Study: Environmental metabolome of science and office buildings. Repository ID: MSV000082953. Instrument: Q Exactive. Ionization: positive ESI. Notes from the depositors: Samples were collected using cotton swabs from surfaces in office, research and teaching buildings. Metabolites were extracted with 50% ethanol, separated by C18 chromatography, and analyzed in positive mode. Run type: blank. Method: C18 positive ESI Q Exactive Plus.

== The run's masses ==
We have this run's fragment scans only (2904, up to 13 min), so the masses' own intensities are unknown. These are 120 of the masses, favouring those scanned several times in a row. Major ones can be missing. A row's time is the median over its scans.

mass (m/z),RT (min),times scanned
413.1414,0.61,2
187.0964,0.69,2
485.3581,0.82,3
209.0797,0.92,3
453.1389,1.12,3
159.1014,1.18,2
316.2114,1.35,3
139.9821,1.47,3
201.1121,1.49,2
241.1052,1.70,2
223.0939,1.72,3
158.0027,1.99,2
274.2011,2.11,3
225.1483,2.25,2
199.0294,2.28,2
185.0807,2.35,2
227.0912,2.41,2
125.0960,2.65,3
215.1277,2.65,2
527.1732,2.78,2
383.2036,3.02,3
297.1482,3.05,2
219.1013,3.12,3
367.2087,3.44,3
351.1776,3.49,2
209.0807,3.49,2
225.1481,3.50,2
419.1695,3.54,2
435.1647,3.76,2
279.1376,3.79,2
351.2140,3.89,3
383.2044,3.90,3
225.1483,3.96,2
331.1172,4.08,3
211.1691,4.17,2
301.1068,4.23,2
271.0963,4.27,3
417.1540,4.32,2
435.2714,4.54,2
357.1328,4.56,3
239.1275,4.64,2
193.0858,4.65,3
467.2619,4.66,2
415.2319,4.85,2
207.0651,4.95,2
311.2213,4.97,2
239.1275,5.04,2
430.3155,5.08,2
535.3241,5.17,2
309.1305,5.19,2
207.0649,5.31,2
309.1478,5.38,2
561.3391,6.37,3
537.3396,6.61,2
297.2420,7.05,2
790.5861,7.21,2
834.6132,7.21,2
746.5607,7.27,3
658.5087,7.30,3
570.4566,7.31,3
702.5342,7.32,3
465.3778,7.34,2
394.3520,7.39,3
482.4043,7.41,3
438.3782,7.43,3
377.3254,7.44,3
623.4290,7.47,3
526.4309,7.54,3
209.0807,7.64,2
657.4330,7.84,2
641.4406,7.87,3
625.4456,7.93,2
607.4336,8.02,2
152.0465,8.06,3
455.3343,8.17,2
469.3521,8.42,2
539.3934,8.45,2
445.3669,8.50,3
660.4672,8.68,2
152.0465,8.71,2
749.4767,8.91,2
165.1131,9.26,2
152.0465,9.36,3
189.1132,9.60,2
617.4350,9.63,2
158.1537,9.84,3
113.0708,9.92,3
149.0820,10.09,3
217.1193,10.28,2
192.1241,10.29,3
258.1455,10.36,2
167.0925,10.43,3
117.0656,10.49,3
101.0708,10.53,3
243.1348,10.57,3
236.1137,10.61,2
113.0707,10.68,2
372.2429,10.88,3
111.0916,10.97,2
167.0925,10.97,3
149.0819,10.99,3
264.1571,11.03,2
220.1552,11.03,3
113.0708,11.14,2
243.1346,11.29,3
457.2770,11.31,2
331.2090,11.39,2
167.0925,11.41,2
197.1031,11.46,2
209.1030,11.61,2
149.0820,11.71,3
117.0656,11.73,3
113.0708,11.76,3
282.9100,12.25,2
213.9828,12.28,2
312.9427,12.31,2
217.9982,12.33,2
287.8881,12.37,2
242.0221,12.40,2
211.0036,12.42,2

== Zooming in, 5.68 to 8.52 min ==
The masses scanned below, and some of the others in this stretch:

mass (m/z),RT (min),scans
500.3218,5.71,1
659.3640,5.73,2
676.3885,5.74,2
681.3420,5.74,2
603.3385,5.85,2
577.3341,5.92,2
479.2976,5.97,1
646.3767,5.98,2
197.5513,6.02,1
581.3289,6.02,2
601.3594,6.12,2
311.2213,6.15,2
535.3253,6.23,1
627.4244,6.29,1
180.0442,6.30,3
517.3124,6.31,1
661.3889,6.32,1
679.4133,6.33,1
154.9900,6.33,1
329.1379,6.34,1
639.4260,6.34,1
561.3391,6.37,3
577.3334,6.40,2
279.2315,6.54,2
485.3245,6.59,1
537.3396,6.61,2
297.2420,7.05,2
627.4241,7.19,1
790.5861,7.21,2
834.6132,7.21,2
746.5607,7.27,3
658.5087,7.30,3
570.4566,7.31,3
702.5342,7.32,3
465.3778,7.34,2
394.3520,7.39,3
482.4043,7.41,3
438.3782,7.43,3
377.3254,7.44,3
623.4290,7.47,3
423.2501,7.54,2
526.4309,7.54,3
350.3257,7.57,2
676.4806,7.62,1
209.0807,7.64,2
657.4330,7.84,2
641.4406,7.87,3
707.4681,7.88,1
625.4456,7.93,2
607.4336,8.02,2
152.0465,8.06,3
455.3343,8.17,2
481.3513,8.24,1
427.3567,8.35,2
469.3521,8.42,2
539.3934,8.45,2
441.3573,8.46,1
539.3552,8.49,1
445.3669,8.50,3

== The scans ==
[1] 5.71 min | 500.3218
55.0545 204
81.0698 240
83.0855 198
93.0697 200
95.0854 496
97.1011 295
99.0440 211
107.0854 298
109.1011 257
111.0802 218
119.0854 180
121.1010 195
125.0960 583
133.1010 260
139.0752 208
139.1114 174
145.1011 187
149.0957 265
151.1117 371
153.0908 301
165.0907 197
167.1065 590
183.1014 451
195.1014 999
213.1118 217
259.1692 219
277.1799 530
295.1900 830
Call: Likely formula C26H42O8 ([M+NH4]+, ion C26H46NO8+).
Fragment ions: 55.0545 C4H7+ | 81.0698 C6H9+ | 83.0855 C6H11+ | 93.0697 C7H9+ | 95.0854 C7H11+ | 97.1011 C7H13+ | 99.0440 C5H7O2+ | 107.0854 C8H11+ | 109.1011 C8H13+ | 111.0802 C7H11O+ | 119.0854 C9H11+ | 121.1010 C9H13+ | 133.1010 C10H13+ | 139.0752 C8H11O2+ | 139.1114 C9H15O+ | 145.1011 C11H13+ | 149.0957 C10H13O+ | 151.1117 C10H15O+ | 153.0908 C9H13O2+ | 165.0907 C10H13O2+ | 167.1065 C10H15O2+ | 183.1014 C10H15O3+ | 195.1014 C11H15O3+ | 213.1118 C11H17O4+ | 259.1692 C17H23O2+ | 277.1799 C17H25O3+ | 295.1900 C17H27O4+

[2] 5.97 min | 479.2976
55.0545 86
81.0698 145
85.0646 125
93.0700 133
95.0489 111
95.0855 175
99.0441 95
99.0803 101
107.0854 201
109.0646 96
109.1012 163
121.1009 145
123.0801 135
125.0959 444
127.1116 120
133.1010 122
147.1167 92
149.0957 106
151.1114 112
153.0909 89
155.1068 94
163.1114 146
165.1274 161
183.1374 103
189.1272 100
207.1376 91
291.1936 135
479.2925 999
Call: Tentative formulas, best first: C25H44NaO7+ 0.27. By mass alone: 165.1274 C11H17O+, 163.1114 C11H15O+, 155.1068 C9H15O2+, 151.1114 C10H15O+, 149.0957 C10H13O+, 147.1167 C11H15+, 133.1010 C10H13+, 127.1116 C8H15O+, 123.0801 C8H11O+, 121.1009 C9H13+, 109.1012 C8H13+, 109.0646 C7H9O+, 107.0854 C8H11+, 99.0803 C6H11O+, 99.0441 C5H7O2+, 95.0855 C7H11+, 95.0489 C6H7O+, 93.0700 C7H9+, 85.0646 C5H9O+, 81.0698 C6H9+, 55.0545 C4H7+.

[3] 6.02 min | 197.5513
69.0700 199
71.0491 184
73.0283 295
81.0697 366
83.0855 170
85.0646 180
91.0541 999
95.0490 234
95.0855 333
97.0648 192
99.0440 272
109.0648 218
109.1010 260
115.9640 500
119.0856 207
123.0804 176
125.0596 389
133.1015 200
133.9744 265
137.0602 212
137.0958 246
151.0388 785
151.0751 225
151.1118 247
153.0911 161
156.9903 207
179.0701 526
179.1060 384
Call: No annotation.

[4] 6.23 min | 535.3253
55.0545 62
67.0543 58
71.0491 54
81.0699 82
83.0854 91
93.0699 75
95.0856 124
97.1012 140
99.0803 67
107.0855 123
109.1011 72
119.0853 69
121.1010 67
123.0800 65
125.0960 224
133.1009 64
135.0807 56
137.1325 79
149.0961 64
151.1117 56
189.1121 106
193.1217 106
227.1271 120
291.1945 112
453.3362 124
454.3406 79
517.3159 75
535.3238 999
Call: Formula only (level 4): ion C30H47O8+; adduct uncertain.
Fragment ions: 55.0545 C4H7+ | 67.0543 C5H7+ | 71.0491 C4H7O+ | 81.0699 C6H9+ | 83.0854 C6H11+ | 93.0699 C7H9+ | 95.0856 C7H11+ | 97.1012 C7H13+ | 99.0803 C6H11O+ | 107.0855 C8H11+ | 109.1011 C8H13+ | 119.0853 C9H11+ | 121.1010 C9H13+ | 123.0800 C8H11O+ | 133.1009 C10H13+ | 135.0807 C9H11O+ | 137.1325 C10H17+ | 149.0961 C10H13O+ | 151.1117 C10H15O+ | 189.1121 C9H17O4+ | 193.1217 C12H17O2+ | 227.1271 C12H19O4+ | 291.1945 C18H27O3+ | 517.3159 C30H45O7+ loss of H2O | 535.3238 C30H47O8+ precursor

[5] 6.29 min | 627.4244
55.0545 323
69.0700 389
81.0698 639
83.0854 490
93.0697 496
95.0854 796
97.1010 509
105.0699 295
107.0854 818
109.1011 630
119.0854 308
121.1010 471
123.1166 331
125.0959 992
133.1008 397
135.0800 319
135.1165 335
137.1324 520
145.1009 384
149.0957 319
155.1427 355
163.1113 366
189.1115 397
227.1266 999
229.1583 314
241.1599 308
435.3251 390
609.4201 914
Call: Tentative composition C38H59O7+. This scan alone may not settle the call.
Fragment ions: 55.0545 C4H7+ | 69.0700 C5H9+ | 81.0698 C6H9+ | 83.0854 C6H11+ | 93.0697 C7H9+ | 95.0854 C7H11+ | 97.1010 C7H13+ | 105.0699 C8H9+ | 107.0854 C8H11+ | 109.1011 C8H13+ | 119.0854 C9H11+ | 121.1010 C9H13+ | 123.1166 C9H15+ | 133.1008 C10H13+ | 135.0800 C9H11O+ | 135.1165 C10H15+ | 137.1324 C10H17+ | 145.1009 C11H13+ | 149.0957 C10H13O+ | 155.1427 C10H19O+ | 163.1113 C11H15O+ | 189.1115 C9H17O4+ | 227.1266 C12H19O4+ | 229.1583 C16H21O+ | 435.3251 C30H43O2+

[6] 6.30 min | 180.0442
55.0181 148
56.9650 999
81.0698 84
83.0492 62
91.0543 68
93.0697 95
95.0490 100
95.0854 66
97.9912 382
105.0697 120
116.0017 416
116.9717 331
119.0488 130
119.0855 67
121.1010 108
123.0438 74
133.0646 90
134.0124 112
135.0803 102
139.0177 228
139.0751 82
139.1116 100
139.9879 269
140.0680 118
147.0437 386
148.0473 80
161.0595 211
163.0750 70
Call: By mass alone: 105.0697 C8H9+, 83.0492 C5H7O+, 55.0181 C3H3O+.

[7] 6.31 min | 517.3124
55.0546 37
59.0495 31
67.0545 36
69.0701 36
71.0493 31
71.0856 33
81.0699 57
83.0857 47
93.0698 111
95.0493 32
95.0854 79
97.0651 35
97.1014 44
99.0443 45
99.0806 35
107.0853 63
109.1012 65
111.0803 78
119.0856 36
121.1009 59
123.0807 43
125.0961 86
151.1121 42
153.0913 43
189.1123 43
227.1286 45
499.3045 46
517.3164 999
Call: By mass alone: 153.0913 C9H13O2+, 151.1121 C10H15O+, 123.0807 C8H11O+, 121.1009 C9H13+, 119.0856 C9H11+, 111.0803 C7H11O+, 109.1012 C8H13+, 107.0853 C8H11+, 99.0806 C6H11O+, 99.0443 C5H7O2+, 97.1014 C7H13+, 97.0651 C6H9O+, 95.0854 C7H11+, 95.0493 C6H7O+, 93.0698 C7H9+, 83.0857 C6H11+, 81.0699 C6H9+, 71.0856 C5H11+, 71.0493 C4H7O+, 69.0701 C5H9+, 67.0545 C5H7+, 59.0495 C3H7O+, 55.0546 C4H7+.

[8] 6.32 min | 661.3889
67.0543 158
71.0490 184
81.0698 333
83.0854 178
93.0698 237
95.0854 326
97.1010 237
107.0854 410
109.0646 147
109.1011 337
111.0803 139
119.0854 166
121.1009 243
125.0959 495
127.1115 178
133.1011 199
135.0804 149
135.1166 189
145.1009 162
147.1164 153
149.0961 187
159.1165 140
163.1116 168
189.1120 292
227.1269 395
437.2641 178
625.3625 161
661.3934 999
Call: Tentative composition C32H57N2O12+. This ion alone may not settle the call.
Fragment ions: 67.0543 C5H7+ | 71.0490 C4H7O+ | 81.0698 C6H9+ | 83.0854 C6H11+ | 93.0698 C7H9+ | 95.0854 C7H11+ | 97.1010 C7H13+ | 107.0854 C8H11+ | 109.0646 C7H9O+ | 109.1011 C8H13+ | 111.0803 C7H11O+ | 119.0854 C9H11+ | 121.1009 C9H13+ | 127.1115 C8H15O+ | 133.1011 C10H13+ | 135.0804 C9H11O+ | 135.1166 C10H15+ | 145.1009 C11H13+ | 147.1164 C11H15+ | 149.0961 C10H13O+ | 159.1165 C12H15+ | 163.1116 C11H15O+ | 189.1120 C9H17O4+ | 227.1269 C12H19O4+ | 437.2641 C23H37N2O6+ | 661.3934 C32H57N2O12+ precursor

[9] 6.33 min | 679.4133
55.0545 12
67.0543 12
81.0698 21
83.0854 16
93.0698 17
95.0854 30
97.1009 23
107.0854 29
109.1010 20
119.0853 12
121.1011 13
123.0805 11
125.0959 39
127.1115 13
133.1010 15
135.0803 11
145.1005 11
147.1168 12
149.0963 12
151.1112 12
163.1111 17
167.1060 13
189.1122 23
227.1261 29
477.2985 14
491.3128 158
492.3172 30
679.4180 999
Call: By mass alone: 151.1112 C10H15O+, 149.0963 C10H13O+, 147.1168 C11H15+, 145.1005 C11H13+, 135.0803 C9H11O+, 133.1010 C10H13+, 127.1115 C8H15O+, 123.0805 C8H11O+, 121.1011 C9H13+, 119.0853 C9H11+, 109.1010 C8H13+, 107.0854 C8H11+, 97.1009 C7H13+, 95.0854 C7H11+, 93.0698 C7H9+, 83.0854 C6H11+, 81.0698 C6H9+, 67.0543 C5H7+, 55.0545 C4H7+.

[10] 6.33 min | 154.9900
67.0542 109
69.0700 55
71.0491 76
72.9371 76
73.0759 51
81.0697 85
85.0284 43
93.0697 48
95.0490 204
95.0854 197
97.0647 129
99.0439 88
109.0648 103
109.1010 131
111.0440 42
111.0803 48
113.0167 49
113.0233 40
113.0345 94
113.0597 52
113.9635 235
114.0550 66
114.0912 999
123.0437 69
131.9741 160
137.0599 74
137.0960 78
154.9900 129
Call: No annotation.

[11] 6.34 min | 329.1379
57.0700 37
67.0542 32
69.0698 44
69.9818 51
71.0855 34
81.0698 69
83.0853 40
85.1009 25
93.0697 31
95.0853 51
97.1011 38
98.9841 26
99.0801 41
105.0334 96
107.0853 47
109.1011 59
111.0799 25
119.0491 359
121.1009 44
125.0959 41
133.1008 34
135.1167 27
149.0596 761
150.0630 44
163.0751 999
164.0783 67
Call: [M+H]+ of C19H20O5; best candidate, uncertain: 2-(2-benzoyloxyethoxy)ethyl 4-methylbenzoate, Cc1ccc(C(=O)OCCOCCOC(=O)c2ccccc2)cc1. Likely class: Benzene and substituted derivatives.
Candidates for C19H20O5 [M+H]+, with the chance of each: 2-(2-benzoyloxyethoxy)ethyl 4-methylbenzoate, Cc1ccc(C(=O)OCCOCCOC(=O)c2ccccc2)cc1 0.59 | something else 0.41
Fragment ions: 69.0698 C5H9+ | 81.0698 C6H9+ | 95.0853 C7H11+ | 99.0801 C6H11O+ | 105.0334 C7H5O+ | 107.0853 C8H11+ | 109.1011 C8H13+ | 119.0491 C8H7O+ | 121.1009 C9H13+ | 149.0596 C9H9O2+ | 163.0751 C10H11O2+

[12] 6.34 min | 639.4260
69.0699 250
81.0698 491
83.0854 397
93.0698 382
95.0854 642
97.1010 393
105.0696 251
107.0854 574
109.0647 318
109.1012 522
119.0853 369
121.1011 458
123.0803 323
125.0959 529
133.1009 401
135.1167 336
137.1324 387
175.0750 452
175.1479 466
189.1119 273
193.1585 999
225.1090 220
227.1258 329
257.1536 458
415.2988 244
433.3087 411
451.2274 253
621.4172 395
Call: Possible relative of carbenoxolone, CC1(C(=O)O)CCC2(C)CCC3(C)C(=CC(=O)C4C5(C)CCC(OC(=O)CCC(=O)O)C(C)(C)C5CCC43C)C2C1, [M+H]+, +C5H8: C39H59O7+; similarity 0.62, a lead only. Tentative formulas, best first: C39H59O7+ 0.84. The first would be C39H58O7 as [M+H]+. If C39H59O7+: fragments: 433.3087 C30H41O2+, 415.2988 C30H39O+, 257.1536 C17H21O2+, 193.1585 C13H21O+, 189.1119 C9H17O4+, 175.1479 C13H19+, 175.0750 C11H11O2+, 137.1324 C10H17+, 135.1167 C10H15+, 133.1009 C10H13+, 123.0803 C8H11O+, 121.1011 C9H13+, 119.0853 C9H11+, 109.1012 C8H13+, 109.0647 C7H9O+, 107.0854 C8H11+, 105.0696 C8H9+, 97.1010 C7H13+, 95.0854 C7H11+, 93.0698 C7H9+, 83.0854 C6H11+, 81.0698 C6H9+, 69.0699 C5H9+. Neutral losses: H2O to 621.4172.

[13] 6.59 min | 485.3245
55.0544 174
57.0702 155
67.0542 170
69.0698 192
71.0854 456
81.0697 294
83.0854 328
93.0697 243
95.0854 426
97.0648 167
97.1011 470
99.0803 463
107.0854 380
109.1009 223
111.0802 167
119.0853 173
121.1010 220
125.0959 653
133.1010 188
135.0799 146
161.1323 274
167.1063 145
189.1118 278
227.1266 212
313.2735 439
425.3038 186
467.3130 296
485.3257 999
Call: The ion is C30H45O5+.
Fragment ions: 55.0544 C4H7+ | 57.0702 C4H9+ | 67.0542 C5H7+ | 69.0698 C5H9+ | 71.0854 C5H11+ | 81.0697 C6H9+ | 83.0854 C6H11+ | 93.0697 C7H9+ | 95.0854 C7H11+ | 97.0648 C6H9O+ | 97.1011 C7H13+ | 99.0803 C6H11O+ | 107.0854 C8H11+ | 109.1009 C8H13+ | 111.0802 C7H11O+ | 119.0853 C9H11+ | 121.1010 C9H13+ | 133.1010 C10H13+ | 135.0799 C9H11O+ | 161.1323 C12H17+ | 167.1063 C10H15O2+ | 189.1118 C9H17O4+ | 227.1266 C12H19O4+ | 313.2735 C19H37O3+ | 425.3038 C28H41O3+ loss of C2H4O2 | 485.3257 C30H45O5+ precursor

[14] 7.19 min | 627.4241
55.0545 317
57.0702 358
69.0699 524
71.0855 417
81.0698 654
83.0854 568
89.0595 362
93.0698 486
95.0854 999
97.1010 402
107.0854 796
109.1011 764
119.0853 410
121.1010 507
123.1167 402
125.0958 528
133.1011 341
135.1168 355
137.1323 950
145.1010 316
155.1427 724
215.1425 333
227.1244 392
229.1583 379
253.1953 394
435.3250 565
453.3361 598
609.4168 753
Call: Tentative composition C38H59O7+.
Fragment ions: 55.0545 C4H7+ | 57.0702 C4H9+ | 69.0699 C5H9+ | 71.0855 C5H11+ | 81.0698 C6H9+ | 83.0854 C6H11+ | 93.0698 C7H9+ | 95.0854 C7H11+ | 97.1010 C7H13+ | 107.0854 C8H11+ | 109.1011 C8H13+ | 119.0853 C9H11+ | 121.1010 C9H13+ | 123.1167 C9H15+ | 133.1011 C10H13+ | 135.1168 C10H15+ | 137.1323 C10H17+ | 145.1010 C11H13+ | 155.1427 C10H19O+ | 215.1425 C15H19O+ | 229.1583 C16H21O+ | 253.1953 C19H25+ | 435.3250 C30H43O2+ | 453.3361 C30H45O3+

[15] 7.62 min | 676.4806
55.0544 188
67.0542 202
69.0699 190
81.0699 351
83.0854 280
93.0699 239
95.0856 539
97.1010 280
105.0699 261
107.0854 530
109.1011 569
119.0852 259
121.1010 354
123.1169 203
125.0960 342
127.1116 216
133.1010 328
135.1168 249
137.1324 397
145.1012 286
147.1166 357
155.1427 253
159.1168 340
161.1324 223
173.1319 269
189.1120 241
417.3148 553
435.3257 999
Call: By mass alone: 173.1319 C13H17+, 161.1324 C12H17+, 159.1168 C12H15+, 155.1427 C10H19O+, 147.1166 C11H15+, 145.1012 C11H13+, 137.1324 C10H17+, 135.1168 C10H15+, 133.1010 C10H13+, 127.1116 C8H15O+, 123.1169 C9H15+, 121.1010 C9H13+, 119.0852 C9H11+, 109.1011 C8H13+, 107.0854 C8H11+, 105.0699 C8H9+, 97.1010 C7H13+, 95.0856 C7H11+, 93.0699 C7H9+, 83.0854 C6H11+, 81.0699 C6H9+, 69.0699 C5H9+, 67.0542 C5H7+, 55.0544 C4H7+.

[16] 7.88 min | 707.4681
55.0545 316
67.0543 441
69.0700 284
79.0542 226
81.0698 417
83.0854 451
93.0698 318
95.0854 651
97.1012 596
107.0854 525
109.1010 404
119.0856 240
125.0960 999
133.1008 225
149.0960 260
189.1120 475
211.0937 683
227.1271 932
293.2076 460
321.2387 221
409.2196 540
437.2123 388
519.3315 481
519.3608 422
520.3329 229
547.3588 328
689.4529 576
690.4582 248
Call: By mass alone: 149.0960 C10H13O+, 133.1008 C10H13+, 119.0856 C9H11+, 109.1010 C8H13+, 107.0854 C8H11+, 97.1012 C7H13+, 95.0854 C7H11+, 93.0698 C7H9+, 83.0854 C6H11+, 81.0698 C6H9+, 79.0542 C6H7+, 69.0700 C5H9+, 67.0543 C5H7+, 55.0545 C4H7+.

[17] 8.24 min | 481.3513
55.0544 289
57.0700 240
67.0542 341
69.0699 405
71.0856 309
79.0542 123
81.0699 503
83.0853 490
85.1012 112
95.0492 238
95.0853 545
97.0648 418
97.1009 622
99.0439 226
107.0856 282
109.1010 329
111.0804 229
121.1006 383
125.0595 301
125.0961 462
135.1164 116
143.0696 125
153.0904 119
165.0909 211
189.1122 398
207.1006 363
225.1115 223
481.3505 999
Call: Tentative composition C28H49O6+.
Fragment ions: 55.0544 C4H7+ | 57.0700 C4H9+ | 67.0542 C5H7+ | 69.0699 C5H9+ | 71.0856 C5H11+ | 79.0542 C6H7+ | 81.0699 C6H9+ | 83.0853 C6H11+ | 85.1012 C6H13+ | 95.0492 C6H7O+ | 95.0853 C7H11+ | 97.0648 C6H9O+ | 97.1009 C7H13+ | 99.0439 C5H7O2+ | 107.0856 C8H11+ | 109.1010 C8H13+ | 111.0804 C7H11O+ | 121.1006 C9H13+ | 125.0595 C7H9O2+ | 135.1164 C10H15+ | 143.0696 C7H11O3+ | 153.0904 C9H13O2+ | 165.0909 C10H13O2+ | 189.1122 C9H17O4+ | 207.1006 C12H15O3+ | 225.1115 C12H17O4+ | 481.3505 C28H49O6+ precursor

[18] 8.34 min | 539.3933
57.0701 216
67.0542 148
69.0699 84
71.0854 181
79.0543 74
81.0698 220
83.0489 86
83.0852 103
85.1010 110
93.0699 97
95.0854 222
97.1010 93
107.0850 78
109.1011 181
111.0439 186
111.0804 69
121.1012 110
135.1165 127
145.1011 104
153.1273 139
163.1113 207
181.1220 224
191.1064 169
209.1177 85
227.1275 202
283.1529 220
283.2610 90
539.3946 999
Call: The ion is C31H55O7+.
Fragment ions: 57.0701 C4H9+ | 67.0542 C5H7+ | 69.0699 C5H9+ | 71.0854 C5H11+ | 79.0543 C6H7+ | 81.0698 C6H9+ | 83.0489 C5H7O+ | 83.0852 C6H11+ | 85.1010 C6H13+ | 93.0699 C7H9+ | 95.0854 C7H11+ | 97.1010 C7H13+ | 107.0850 C8H11+ | 109.1011 C8H13+ | 111.0439 C6H7O2+ | 111.0804 C7H11O+ | 121.1012 C9H13+ | 135.1165 C10H15+ | 145.1011 C11H13+ | 153.1273 C10H17O+ | 163.1113 C11H15O+ | 181.1220 C11H17O2+ | 191.1064 C12H15O2+ | 209.1177 C12H17O3+ | 227.1275 C12H19O4+ | 283.1529 C15H23O5+ | 539.3946 C31H55O7+ precursor

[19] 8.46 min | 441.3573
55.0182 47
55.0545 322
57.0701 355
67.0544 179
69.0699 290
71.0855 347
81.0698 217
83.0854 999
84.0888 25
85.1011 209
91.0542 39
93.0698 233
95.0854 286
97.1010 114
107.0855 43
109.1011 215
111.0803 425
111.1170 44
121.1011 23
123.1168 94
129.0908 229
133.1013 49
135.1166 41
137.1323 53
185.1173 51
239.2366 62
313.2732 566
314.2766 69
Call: C26H49O5+ fits the precursor's mass; [M+H]+ of C26H48O5. Structure not assigned.
Fragment ions: 55.0182 C3H3O+ | 55.0545 C4H7+ | 57.0701 C4H9+ | 67.0544 C5H7+ | 69.0699 C5H9+ | 71.0855 C5H11+ | 81.0698 C6H9+ | 83.0854 C6H11+ | 85.1011 C6H13+ | 93.0698 C7H9+ | 95.0854 C7H11+ | 97.1010 C7H13+ | 107.0855 C8H11+ | 109.1011 C8H13+ | 111.0803 C7H11O+ | 111.1170 C8H15+ | 123.1168 C9H15+ | 129.0908 C7H13O2+ | 133.1013 C10H13+ | 135.1166 C10H15+ | 137.1323 C10H17+ | 185.1173 C10H17O3+ | 239.2366 C16H31O+ | 313.2732 C19H37O3+

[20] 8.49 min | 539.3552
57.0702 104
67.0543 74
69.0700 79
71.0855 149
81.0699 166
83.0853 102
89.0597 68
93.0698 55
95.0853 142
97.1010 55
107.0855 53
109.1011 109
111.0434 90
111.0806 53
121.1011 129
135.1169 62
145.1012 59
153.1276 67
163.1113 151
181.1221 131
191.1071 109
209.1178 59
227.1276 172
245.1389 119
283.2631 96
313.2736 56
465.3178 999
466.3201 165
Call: Tentative composition C28H52NaO8+. This ion alone may not settle the call.
Fragment ions: 57.0702 C4H9+ | 67.0543 C5H7+ | 69.0700 C5H9+ | 71.0855 C5H11+ | 81.0699 C6H9+ | 83.0853 C6H11+ | 93.0698 C7H9+ | 95.0853 C7H11+ | 97.1010 C7H13+ | 107.0855 C8H11+ | 109.1011 C8H13+ | 111.0434 C6H7O2+ | 111.0806 C7H11O+ | 121.1011 C9H13+ | 135.1169 C10H15+ | 145.1012 C11H13+ | 153.1276 C10H17O+ | 163.1113 C11H15O+ | 181.1221 C11H17O2+ | 191.1071 C12H15O2+ | 209.1178 C12H17O3+ | 227.1276 C12H19O4+ | 245.1389 C12H21O5+ | 283.2631 C18H35O2+ | 313.2736 C19H37O3+ | 465.3178 C25H46NaO6+ loss of C3H6O2

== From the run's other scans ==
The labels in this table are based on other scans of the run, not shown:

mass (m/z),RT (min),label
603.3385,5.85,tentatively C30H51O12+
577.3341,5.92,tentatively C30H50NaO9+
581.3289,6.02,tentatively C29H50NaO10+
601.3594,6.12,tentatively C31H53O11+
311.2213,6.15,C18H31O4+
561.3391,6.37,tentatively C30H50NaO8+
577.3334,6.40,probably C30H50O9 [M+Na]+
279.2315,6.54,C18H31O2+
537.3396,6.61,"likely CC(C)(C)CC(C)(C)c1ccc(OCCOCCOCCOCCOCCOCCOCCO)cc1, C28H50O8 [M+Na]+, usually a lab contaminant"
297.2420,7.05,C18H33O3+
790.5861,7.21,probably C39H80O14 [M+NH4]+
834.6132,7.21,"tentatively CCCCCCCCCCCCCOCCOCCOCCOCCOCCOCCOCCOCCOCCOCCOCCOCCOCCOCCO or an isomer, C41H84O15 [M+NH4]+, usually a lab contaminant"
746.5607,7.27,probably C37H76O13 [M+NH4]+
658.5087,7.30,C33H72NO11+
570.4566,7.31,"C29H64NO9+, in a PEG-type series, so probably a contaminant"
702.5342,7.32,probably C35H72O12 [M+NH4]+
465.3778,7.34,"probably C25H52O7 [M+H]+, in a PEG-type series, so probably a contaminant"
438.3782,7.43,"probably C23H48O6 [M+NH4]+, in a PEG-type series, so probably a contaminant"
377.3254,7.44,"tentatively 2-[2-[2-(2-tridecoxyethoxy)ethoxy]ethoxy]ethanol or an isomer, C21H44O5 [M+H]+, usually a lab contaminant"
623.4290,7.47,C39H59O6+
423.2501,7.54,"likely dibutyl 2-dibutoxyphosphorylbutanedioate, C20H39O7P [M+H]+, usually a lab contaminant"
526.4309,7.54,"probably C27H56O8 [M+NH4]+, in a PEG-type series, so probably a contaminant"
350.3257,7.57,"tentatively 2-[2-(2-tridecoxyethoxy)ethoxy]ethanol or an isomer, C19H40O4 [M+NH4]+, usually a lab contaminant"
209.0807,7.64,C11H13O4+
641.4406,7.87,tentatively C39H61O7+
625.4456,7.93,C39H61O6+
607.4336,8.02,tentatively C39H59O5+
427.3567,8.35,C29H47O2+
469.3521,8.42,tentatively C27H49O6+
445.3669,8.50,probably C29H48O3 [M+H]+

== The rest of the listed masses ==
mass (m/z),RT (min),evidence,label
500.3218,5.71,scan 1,probably C26H42O8 [M+NH4]+
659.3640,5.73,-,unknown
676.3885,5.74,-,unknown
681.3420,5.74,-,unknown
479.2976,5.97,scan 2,unknown
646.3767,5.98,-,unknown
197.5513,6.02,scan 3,unknown
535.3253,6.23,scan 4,C30H47O8+
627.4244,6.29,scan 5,tentatively C38H59O7+
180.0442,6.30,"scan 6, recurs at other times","unknown (perhaps background, or a peak's tail)"
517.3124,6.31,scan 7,unknown
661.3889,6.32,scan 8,tentatively C32H57N2O12+
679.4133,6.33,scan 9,unknown
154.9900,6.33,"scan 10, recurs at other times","unknown (perhaps background, or a peak's tail)"
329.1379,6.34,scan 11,"tentatively 2-(2-benzoyloxyethoxy)ethyl 4-methylbenzoate, C19H20O5 [M+H]+, usually a lab contaminant"
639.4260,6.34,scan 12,unknown
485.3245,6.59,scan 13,C30H45O5+
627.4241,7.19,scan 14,tentatively C38H59O7+
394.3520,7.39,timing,"probably [M+NH4]+ of the molecule that gives 377.3254 (C21H44O5), usually a lab contaminant"
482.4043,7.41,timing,"probably [M+NH4]+ of the molecule that gives 465.3778 (C25H52O7), in a PEG-type series, so probably a contaminant"
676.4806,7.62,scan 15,unknown
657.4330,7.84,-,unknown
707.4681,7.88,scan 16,unknown
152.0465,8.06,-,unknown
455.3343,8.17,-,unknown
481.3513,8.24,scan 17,tentatively C28H49O6+
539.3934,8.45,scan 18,C31H55O7+
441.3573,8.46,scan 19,probably C26H48O5 [M+H]+
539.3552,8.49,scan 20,tentatively C28H52NaO8+

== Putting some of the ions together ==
- At 7.34 min, 2 masses probably come from one molecule, C25H52O7, in a PEG-type series, so probably a contaminant: 465.3778 [M+H]+ and 482.4043 [M+NH4]+.
- At 7.44 min, 2 masses probably come from one molecule, tentatively 2-[2-[2-(2-tridecoxyethoxy)ethoxy]ethoxy]ethanol or an isomer (C21H44O5), usually a lab contaminant: 377.3254 [M+H]+ and 394.3520 [M+NH4]+.